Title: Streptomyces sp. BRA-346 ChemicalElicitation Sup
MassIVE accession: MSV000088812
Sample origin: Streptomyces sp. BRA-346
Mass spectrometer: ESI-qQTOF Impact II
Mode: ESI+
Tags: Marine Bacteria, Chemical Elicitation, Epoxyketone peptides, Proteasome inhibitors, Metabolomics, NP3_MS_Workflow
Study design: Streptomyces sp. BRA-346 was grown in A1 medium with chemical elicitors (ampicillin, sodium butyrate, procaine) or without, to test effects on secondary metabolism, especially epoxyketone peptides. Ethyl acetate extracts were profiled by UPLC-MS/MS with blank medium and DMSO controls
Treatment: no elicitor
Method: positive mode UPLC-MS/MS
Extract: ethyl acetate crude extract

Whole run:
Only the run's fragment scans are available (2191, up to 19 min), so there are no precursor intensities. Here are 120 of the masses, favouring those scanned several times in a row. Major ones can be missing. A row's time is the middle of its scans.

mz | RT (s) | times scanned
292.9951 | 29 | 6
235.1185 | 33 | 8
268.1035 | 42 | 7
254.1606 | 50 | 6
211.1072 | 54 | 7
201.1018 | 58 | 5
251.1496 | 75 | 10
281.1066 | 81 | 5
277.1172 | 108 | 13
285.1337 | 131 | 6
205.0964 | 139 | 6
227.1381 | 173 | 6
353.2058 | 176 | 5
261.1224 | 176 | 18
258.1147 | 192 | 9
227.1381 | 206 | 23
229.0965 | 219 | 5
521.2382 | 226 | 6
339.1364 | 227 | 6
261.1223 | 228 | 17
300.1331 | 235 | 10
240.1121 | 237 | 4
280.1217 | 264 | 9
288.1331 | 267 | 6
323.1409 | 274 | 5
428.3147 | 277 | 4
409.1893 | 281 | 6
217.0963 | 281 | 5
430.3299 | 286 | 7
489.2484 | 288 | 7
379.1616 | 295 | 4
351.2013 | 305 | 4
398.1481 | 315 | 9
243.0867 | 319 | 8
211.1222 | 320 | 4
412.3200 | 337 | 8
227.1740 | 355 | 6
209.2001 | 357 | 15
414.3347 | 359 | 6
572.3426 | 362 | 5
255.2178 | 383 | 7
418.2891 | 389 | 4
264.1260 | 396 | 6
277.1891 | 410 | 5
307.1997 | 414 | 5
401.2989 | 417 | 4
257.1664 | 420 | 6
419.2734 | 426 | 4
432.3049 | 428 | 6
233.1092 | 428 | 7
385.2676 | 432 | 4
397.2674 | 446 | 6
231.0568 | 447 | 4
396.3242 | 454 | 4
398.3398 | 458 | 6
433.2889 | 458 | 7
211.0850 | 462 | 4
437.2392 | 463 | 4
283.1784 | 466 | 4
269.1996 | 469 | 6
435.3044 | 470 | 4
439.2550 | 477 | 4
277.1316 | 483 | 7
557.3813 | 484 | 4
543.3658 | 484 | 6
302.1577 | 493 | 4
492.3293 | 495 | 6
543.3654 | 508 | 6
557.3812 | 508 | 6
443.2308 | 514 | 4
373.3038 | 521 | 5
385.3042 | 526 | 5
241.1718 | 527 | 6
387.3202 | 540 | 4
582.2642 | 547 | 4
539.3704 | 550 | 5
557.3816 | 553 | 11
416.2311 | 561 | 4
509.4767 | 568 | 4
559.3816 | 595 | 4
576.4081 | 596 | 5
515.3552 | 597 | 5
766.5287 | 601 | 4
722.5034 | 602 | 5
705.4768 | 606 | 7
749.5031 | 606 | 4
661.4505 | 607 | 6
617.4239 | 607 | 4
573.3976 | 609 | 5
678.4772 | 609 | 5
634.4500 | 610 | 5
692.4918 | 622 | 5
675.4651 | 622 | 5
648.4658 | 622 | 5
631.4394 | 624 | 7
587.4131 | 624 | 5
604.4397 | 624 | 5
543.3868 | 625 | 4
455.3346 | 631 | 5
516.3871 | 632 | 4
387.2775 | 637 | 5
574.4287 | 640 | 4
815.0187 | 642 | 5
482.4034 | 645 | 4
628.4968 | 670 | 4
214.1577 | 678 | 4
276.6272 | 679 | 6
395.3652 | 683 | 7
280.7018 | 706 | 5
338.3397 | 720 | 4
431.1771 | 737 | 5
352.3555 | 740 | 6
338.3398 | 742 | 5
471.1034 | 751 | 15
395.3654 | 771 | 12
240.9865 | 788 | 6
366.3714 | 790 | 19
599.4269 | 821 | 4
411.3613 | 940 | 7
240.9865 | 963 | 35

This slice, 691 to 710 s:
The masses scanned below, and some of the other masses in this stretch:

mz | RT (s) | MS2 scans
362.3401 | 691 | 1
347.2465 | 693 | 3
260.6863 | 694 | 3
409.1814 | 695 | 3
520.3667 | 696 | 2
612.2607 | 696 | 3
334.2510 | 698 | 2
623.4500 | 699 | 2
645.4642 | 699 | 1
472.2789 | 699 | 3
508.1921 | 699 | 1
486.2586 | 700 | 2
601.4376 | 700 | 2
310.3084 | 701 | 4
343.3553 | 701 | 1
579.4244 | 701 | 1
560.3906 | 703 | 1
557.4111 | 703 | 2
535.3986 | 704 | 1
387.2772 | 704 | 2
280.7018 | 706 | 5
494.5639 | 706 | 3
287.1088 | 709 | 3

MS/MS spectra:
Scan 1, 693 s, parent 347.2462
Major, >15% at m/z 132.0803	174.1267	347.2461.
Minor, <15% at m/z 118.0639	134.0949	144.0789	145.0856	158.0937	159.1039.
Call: The ion is C24H31N2+. Possibly formed in the source.
Peaks: m/z 118.0639 C8H8N+ | m/z 132.0803 C9H10N+ | m/z 134.0949 C9H12N+ | m/z 174.1267 C12H16N+ | m/z 347.2461 precursor

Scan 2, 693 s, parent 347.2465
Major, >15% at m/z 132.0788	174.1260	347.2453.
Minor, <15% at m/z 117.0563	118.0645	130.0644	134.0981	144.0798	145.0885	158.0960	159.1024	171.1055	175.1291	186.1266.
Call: The ion is C24H31N2+. Possibly formed in the source.
Peaks: m/z 118.0645 C8H8N+ | m/z 130.0644 C9H8N+ | m/z 144.0798 C10H10N+ | m/z 158.0960 C11H12N+ | m/z 174.1260 C12H16N+ | m/z 186.1266 C13H16N+ | m/z 347.2453 precursor

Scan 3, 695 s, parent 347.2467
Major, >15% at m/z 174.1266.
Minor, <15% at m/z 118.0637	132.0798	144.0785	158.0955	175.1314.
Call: The ion is C24H31N2+. Possibly formed in the source.
Peaks: m/z 118.0637 C8H8N+ | m/z 132.0798 C9H10N+ | m/z 158.0955 C11H12N+ | m/z 174.1266 C12H16N+

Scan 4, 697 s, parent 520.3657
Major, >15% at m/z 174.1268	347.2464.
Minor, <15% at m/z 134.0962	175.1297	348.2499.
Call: The ion is C36H46N3+.
Peaks: m/z 134.0962 C9H12N+ | m/z 174.1268 C12H16N+ | m/z 347.2464 C24H31N2+

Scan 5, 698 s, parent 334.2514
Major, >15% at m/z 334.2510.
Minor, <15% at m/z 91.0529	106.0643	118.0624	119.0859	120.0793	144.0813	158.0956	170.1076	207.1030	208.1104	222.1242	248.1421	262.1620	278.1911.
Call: Ion formula probably C24H32N+.
Ranked candidates for C24H31N [M+H]+: CC12CCCCC1=CCC1C2CCC2(C)C(c3ccccn3)=CCC12 (0.12) | CC12CCCCC1=CCC1C2CCC2(C)C(c3cccnc3)=CCC12 (0.07) | CC12CCCCC1=CCC1C2CCC2(C)C(c3ccncc3)=CCC12 (0.06) | not listed (0.75)
Peaks: m/z 91.0529 C7H7+ | m/z 106.0643 C7H8N+ | m/z 119.0859 C9H11+ | m/z 120.0793 C8H10N+ | m/z 158.0956 C11H12N+ | m/z 170.1076 C13H14+• | m/z 207.1030 C15H13N+• | m/z 208.1104 C15H14N+ | m/z 248.1421 C18H18N+ loss of C6H14 | m/z 334.2510 precursor

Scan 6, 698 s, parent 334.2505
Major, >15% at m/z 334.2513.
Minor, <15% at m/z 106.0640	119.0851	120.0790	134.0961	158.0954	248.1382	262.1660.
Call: Ion formula probably C24H32N+.
Ranked candidates for C24H31N [M+H]+: CC12CCCCC1=CCC1C2CCC2(C)C(c3cccnc3)=CCC12 (0.12) | not listed (0.88)
Peaks: m/z 106.0640 C7H8N+ | m/z 119.0851 C9H11+ | m/z 134.0961 C9H12N+ | m/z 158.0954 C11H12N+ | m/z 334.2513 precursor

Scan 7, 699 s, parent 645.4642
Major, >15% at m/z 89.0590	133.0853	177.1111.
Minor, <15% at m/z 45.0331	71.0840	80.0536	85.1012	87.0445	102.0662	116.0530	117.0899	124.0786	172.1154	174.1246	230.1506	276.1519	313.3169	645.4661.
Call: Small ions: 89.0590 C4H9O2+, 87.0445 C4H7O2+, 85.1012 C6H13+, 45.0331 C2H5O+.

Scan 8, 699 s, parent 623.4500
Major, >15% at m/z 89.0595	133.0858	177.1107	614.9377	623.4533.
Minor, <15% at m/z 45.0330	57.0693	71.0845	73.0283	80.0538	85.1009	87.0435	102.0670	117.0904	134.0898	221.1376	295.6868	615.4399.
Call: Small ions: 133.0858 C6H13O3+, 89.0595 C4H9O2+, 87.0435 C4H7O2+, 85.1009 C6H13+, 73.0283 C3H5O2+, 71.0845 C5H11+, 57.0693 C4H9+, 45.0330 C2H5O+. Ranked ion formulas (unconfirmed): C36H63O8+ 0.37.

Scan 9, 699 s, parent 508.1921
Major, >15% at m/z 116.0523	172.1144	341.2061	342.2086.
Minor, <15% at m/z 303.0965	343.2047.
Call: Ranked ion formulas (unconfirmed): C20H34N3O10S+ 0.09.

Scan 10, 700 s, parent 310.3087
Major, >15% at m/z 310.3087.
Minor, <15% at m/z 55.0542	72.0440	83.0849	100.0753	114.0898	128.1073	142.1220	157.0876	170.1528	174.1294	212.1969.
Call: Likely the lipid FA 18:1 amide of dimethylamine (C20H39NO, [M+H]+).
Peaks: m/z 55.0542 C4H7+ | m/z 72.0440 C3H6NO+ | m/z 83.0849 C6H11+ | m/z 100.0753 C5H10NO+ | m/z 128.1073 C7H14NO+ | m/z 142.1220 C8H16NO+ | m/z 170.1528 C10H20NO+ | m/z 310.3087 precursor

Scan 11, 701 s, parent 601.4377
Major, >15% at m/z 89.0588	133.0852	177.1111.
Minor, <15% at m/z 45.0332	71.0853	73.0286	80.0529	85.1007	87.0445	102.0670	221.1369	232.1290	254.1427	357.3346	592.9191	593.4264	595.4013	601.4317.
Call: Small ions: 89.0588 C4H9O2+, 87.0445 C4H7O2+, 85.1007 C6H13+, 73.0286 C3H5O2+, 71.0853 C5H11+, 45.0332 C2H5O+.

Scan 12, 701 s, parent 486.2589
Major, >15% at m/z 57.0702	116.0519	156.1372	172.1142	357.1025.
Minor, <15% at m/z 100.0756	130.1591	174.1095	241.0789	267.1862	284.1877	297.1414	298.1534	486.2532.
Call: Small ions: 130.1591 C8H20N+, 57.0702 C4H9+. Ranked ion formulas (unconfirmed): C27H40N3OS2+ 0.11.

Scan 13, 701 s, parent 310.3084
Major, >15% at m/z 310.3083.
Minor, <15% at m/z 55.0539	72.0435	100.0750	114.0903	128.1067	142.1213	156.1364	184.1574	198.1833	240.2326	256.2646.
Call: Likely the lipid FA 18:1 amide of dimethylamine (C20H39NO, [M+H]+).
Peaks: m/z 55.0539 C4H7+ | m/z 72.0435 C3H6NO+ | m/z 100.0750 C5H10NO+ | m/z 114.0903 C6H12NO+ | m/z 128.1067 C7H14NO+ | m/z 142.1213 C8H16NO+ | m/z 198.1833 C12H24NO+ | m/z 310.3083 precursor

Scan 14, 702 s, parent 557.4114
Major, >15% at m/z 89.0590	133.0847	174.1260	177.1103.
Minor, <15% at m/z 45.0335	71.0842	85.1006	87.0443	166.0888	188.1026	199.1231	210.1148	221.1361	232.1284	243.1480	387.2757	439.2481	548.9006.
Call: Small ions: 89.0590 C4H9O2+, 87.0443 C4H7O2+, 85.1006 C6H13+, 71.0842 C5H11+, 45.0335 C2H5O+.

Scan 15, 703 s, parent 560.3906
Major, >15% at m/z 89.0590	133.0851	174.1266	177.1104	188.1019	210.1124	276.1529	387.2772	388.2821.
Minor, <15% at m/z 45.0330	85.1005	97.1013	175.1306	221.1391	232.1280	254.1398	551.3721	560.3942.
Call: Small ions: 174.1266 C12H16N+, 97.1013 C7H13+, 89.0590 C4H9O2+, 85.1005 C6H13+, 45.0330 C2H5O+.

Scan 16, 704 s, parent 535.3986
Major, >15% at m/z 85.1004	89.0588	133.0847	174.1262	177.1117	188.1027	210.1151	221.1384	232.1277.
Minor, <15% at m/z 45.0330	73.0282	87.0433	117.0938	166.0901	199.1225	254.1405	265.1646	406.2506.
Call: Small ions: 174.1262 C12H16N+, 89.0588 C4H9O2+, 87.0433 C4H7O2+, 85.1004 C6H13+, 73.0282 C3H5O2+, 45.0330 C2H5O+.

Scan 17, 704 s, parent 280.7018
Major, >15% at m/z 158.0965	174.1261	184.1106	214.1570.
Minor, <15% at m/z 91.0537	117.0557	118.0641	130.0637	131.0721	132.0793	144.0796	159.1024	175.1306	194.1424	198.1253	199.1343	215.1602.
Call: Not annotated.

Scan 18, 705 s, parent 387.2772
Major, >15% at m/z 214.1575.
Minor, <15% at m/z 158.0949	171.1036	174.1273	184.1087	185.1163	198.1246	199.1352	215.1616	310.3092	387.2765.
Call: Tentatively CC1=CC(C)(C)Nc2ccc(C(C)(C)c3ccc4c(c3)C(C)=CC(C)(C)N4)cc21 or a related isomer (C27H34N2, [M+H]+).
Ranked candidates for C27H34N2 [M+H]+: CC1=CC(C)(C)Nc2ccc(C(C)(C)c3ccc4c(c3)C(C)=CC(C)(C)N4)cc21 (0.36) | CC1=CC(C)(C)Nc2cc(C(C)(C)c3ccc4c(c3)NC(C)(C)C=C4C)ccc21 (0.07) | not listed (0.57)
Peaks: m/z 158.0949 C11H12N+ | m/z 174.1273 C12H16N+ | m/z 214.1575 C15H20N+ | m/z 387.2765 precursor

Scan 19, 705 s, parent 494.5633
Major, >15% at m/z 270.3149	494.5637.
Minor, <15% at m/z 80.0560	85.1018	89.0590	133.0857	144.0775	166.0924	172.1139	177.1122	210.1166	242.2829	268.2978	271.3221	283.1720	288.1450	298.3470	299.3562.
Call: Small ions: 133.0857 C6H13O3+, 89.0590 C4H9O2+.

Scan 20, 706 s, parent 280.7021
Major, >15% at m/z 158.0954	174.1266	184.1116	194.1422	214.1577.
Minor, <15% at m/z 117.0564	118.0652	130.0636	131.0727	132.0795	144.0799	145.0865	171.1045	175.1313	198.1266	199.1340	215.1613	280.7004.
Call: No confident match or formula.

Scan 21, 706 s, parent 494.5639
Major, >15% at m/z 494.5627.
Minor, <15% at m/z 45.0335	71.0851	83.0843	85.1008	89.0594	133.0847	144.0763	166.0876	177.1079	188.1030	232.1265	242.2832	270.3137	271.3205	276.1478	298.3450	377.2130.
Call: Small ions: 89.0594 C4H9O2+, 85.1008 C6H13+, 83.0843 C6H11+, 71.0851 C5H11+, 45.0335 C2H5O+.

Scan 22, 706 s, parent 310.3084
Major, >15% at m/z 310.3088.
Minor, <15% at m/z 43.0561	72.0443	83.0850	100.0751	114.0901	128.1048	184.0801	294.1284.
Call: Likely the lipid FA 18:1 amide of dimethylamine (C20H39NO, [M+H]+).
Peaks: m/z 72.0443 C3H6NO+ | m/z 83.0850 C6H11+ | m/z 100.0751 C5H10NO+ | m/z 114.0901 C6H12NO+ | m/z 310.3088 precursor

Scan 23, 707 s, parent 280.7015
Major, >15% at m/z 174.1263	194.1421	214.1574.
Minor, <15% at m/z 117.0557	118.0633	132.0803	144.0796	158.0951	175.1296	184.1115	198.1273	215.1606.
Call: Not annotated.

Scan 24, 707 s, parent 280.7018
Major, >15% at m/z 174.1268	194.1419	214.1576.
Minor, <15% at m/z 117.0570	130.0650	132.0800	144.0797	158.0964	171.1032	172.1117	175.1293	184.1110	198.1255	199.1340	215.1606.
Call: Unknown.

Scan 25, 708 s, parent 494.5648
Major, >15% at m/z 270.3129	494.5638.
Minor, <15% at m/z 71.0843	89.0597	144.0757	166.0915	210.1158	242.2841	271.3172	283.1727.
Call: The ion is C34H72N+.
Peaks: m/z 71.0843 C5H11+ | m/z 242.2841 C16H36N+ | m/z 270.3129 C18H40N+ | m/z 494.5638 precursor

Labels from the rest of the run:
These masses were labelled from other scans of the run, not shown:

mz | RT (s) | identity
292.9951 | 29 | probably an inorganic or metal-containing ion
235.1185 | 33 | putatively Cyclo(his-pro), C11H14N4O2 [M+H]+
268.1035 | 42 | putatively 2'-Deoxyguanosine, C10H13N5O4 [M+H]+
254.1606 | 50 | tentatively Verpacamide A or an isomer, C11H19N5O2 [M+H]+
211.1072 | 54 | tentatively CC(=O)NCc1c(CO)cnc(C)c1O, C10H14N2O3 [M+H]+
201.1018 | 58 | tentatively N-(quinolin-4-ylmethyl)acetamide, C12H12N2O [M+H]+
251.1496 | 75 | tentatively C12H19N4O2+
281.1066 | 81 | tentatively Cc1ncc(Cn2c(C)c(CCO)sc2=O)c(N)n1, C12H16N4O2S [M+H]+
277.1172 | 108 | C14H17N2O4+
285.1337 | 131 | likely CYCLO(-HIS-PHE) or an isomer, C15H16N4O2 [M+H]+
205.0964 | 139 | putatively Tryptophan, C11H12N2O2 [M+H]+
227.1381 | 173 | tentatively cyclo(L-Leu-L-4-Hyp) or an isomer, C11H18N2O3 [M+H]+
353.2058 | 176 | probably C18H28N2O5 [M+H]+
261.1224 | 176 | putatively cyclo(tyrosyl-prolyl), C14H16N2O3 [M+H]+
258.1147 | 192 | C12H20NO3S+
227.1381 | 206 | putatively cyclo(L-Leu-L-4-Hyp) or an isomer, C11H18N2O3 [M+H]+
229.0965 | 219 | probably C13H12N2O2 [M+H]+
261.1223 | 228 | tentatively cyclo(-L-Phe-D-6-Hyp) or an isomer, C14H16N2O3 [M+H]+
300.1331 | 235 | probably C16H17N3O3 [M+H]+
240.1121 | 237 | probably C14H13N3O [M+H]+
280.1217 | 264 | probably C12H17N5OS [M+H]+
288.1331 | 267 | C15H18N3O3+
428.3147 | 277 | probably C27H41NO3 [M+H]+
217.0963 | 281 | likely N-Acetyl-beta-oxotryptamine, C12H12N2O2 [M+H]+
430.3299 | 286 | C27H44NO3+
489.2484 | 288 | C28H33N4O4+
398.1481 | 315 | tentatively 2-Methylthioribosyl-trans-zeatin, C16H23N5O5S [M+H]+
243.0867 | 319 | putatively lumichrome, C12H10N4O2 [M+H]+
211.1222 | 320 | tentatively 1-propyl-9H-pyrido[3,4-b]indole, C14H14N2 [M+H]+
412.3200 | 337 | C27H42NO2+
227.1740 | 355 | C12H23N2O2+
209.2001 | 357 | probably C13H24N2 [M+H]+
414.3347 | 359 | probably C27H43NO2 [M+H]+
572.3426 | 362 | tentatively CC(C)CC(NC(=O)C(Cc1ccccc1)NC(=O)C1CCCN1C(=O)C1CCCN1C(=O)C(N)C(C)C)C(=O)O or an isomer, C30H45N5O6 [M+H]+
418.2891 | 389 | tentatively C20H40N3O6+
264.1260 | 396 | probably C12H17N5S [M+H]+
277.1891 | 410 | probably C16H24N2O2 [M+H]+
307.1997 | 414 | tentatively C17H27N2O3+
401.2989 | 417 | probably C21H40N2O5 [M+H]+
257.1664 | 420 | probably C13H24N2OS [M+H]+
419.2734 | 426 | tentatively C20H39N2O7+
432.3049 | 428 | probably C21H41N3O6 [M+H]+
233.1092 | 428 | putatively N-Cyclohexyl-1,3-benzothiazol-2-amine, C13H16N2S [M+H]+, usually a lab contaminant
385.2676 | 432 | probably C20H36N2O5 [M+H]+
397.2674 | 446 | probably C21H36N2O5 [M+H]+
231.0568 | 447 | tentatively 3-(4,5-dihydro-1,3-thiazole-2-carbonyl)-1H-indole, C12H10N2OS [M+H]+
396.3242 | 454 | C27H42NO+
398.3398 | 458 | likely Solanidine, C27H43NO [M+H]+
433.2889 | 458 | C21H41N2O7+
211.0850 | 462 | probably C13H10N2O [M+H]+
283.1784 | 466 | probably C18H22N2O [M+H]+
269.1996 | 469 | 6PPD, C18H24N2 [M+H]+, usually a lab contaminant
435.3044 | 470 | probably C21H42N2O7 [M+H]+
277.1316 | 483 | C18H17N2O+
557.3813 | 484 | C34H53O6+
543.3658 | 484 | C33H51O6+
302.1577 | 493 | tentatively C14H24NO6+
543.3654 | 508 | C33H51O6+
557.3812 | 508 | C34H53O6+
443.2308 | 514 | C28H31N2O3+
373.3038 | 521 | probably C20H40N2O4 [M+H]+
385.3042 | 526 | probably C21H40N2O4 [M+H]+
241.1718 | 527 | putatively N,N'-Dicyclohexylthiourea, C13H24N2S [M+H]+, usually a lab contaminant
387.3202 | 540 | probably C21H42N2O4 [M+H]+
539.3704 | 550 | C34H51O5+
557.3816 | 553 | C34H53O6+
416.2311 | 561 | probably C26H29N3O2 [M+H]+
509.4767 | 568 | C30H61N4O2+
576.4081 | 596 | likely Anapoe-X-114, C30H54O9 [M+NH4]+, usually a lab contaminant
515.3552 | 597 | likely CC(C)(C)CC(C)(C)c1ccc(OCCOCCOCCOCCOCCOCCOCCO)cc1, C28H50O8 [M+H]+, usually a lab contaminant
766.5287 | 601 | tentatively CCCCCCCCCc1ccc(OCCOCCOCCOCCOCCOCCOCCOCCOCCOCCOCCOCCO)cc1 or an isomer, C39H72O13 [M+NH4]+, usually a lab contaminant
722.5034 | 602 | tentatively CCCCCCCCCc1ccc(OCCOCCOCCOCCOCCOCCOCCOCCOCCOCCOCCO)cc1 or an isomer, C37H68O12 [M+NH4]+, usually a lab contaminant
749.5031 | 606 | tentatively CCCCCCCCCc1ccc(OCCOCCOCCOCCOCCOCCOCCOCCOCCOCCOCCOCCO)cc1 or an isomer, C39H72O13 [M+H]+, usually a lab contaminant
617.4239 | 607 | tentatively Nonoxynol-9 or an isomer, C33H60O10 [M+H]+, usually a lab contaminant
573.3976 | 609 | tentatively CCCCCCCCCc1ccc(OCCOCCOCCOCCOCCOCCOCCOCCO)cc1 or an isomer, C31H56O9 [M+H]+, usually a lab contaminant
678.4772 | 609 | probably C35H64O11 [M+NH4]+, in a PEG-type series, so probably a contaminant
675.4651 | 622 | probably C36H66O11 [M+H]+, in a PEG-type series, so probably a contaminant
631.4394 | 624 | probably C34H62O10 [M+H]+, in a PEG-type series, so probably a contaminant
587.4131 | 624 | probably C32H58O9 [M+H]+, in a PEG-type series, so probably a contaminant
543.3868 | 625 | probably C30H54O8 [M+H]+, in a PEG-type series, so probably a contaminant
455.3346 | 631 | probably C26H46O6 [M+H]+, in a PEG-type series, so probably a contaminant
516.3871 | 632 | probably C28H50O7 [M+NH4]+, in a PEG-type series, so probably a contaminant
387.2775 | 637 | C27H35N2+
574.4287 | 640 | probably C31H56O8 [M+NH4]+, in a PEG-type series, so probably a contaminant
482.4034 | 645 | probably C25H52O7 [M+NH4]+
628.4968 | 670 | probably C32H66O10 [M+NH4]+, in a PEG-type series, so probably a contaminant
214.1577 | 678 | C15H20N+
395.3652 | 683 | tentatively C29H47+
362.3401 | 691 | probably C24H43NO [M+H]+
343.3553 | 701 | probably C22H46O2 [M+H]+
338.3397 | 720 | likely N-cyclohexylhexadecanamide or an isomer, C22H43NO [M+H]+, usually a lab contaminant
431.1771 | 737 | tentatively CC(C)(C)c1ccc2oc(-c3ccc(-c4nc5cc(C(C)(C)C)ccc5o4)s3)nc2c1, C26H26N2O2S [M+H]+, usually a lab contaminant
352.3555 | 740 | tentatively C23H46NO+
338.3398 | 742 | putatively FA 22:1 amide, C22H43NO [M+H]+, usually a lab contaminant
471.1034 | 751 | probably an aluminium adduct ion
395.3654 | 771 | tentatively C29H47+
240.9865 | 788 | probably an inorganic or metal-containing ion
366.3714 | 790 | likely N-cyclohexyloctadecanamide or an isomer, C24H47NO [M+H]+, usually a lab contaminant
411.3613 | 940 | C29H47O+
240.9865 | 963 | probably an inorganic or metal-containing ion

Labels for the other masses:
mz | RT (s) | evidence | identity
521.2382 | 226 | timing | probably [2M+H]+ of the molecule that gives 261.1223 (tentatively cyclo(-L-Phe-D-6-Hyp) or an isomer)
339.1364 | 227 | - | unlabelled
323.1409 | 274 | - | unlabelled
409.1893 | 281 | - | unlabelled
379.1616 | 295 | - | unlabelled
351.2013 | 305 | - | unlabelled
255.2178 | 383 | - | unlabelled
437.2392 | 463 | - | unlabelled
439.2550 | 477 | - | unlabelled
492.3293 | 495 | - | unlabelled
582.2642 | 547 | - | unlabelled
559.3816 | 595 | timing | probably [M+H]+ of the molecule that gives 576.4081 (likely Anapoe-X-114), usually a lab contaminant
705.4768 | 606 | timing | probably [M+H]+ of the molecule that gives 722.5034 (C37H68O12), usually a lab contaminant
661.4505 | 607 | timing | probably [M+H]+ of the molecule that gives 678.4772 (C35H64O11), in a PEG-type series, so probably a contaminant
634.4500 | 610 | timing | probably [M+NH4]+ of the molecule that gives 617.4239 (tentatively Nonoxynol-9 or an isomer), usually a lab contaminant
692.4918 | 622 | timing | probably [M+NH4]+ of the molecule that gives 675.4651 (C36H66O11), in a PEG-type series, so probably a contaminant
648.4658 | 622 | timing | probably [M+NH4]+ of the molecule that gives 631.4394 (C34H62O10), in a PEG-type series, so probably a contaminant
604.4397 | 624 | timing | probably [M+NH4]+ of the molecule that gives 587.4131 (C32H58O9), in a PEG-type series, so probably a contaminant
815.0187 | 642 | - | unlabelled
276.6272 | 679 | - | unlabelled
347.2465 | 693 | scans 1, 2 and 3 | probably C24H31N2+
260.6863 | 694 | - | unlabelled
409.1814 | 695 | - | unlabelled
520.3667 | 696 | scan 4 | C36H46N3+
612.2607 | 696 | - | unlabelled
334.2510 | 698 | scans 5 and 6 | tentatively C24H32N+
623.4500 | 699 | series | probably a PEG-type polymer or detergent, in a series with steps of C2H4O
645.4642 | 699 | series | probably a PEG-type polymer or detergent, in a series with steps of C2H4O
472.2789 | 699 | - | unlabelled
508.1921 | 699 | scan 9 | unlabelled
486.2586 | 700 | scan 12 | unlabelled
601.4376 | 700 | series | probably a PEG-type polymer or detergent, in a series with steps of C2H4O
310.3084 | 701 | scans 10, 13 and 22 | likely FA 18:1 amide of dimethylamine, C20H39NO [M+H]+, usually a lab contaminant
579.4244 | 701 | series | probably a PEG-type polymer or detergent, in a series with steps of C2H4O
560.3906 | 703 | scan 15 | unlabelled
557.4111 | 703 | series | probably a PEG-type polymer or detergent, in a series with steps of C2H4O
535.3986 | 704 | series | probably a PEG-type polymer or detergent, in a series with steps of C2H4O
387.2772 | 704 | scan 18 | tentatively CC1=CC(C)(C)Nc2ccc(C(C)(C)c3ccc4c(c3)C(C)=CC(C)(C)N4)cc21 or an isomer, C27H34N2 [M+H]+, usually a lab contaminant
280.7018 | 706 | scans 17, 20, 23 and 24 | unlabelled
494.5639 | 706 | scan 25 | C34H72N+
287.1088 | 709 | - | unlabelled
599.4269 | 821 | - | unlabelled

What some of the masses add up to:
- At 228 s, 2 masses probably come from one molecule, tentatively cyclo(-L-Phe-D-6-Hyp) or an isomer (C14H16N2O3): 261.1223 [M+H]+ and 521.2382 [2M+H]+.
- At 596 s, 2 masses probably come from one molecule, likely Anapoe-X-114 (C30H54O9), usually a lab contaminant: 576.4081 [M+NH4]+ and 559.3816 [M+H]+.
- At 602 s, 2 masses probably come from one molecule, tentatively CCCCCCCCCc1ccc(OCCOCCOCCOCCOCCOCCOCCOCCOCCOCCOCCO)cc1 or an isomer (C37H68O12), usually a lab contaminant: 722.5034 [M+NH4]+ and 705.4768 [M+H]+.
- At 607 s, 2 masses probably come from one molecule, tentatively Nonoxynol-9 or an isomer (C33H60O10), usually a lab contaminant: 617.4239 [M+H]+ and 634.4500 [M+NH4]+.
- At 609 s, 2 masses probably come from one molecule, C35H64O11, in a PEG-type series, so probably a contaminant: 678.4772 [M+NH4]+ and 661.4505 [M+H]+.
- At 622 s, 2 masses probably come from one molecule, C36H66O11, in a PEG-type series, so probably a contaminant: 675.4651 [M+H]+ and 692.4918 [M+NH4]+.
- At 624 s, 2 masses probably come from one molecule, C34H62O10, in a PEG-type series, so probably a contaminant: 631.4394 [M+H]+ and 648.4658 [M+NH4]+.
- At 624 s, 2 masses probably come from one molecule, C32H58O9, in a PEG-type series, so probably a contaminant: 587.4131 [M+H]+ and 604.4397 [M+NH4]+.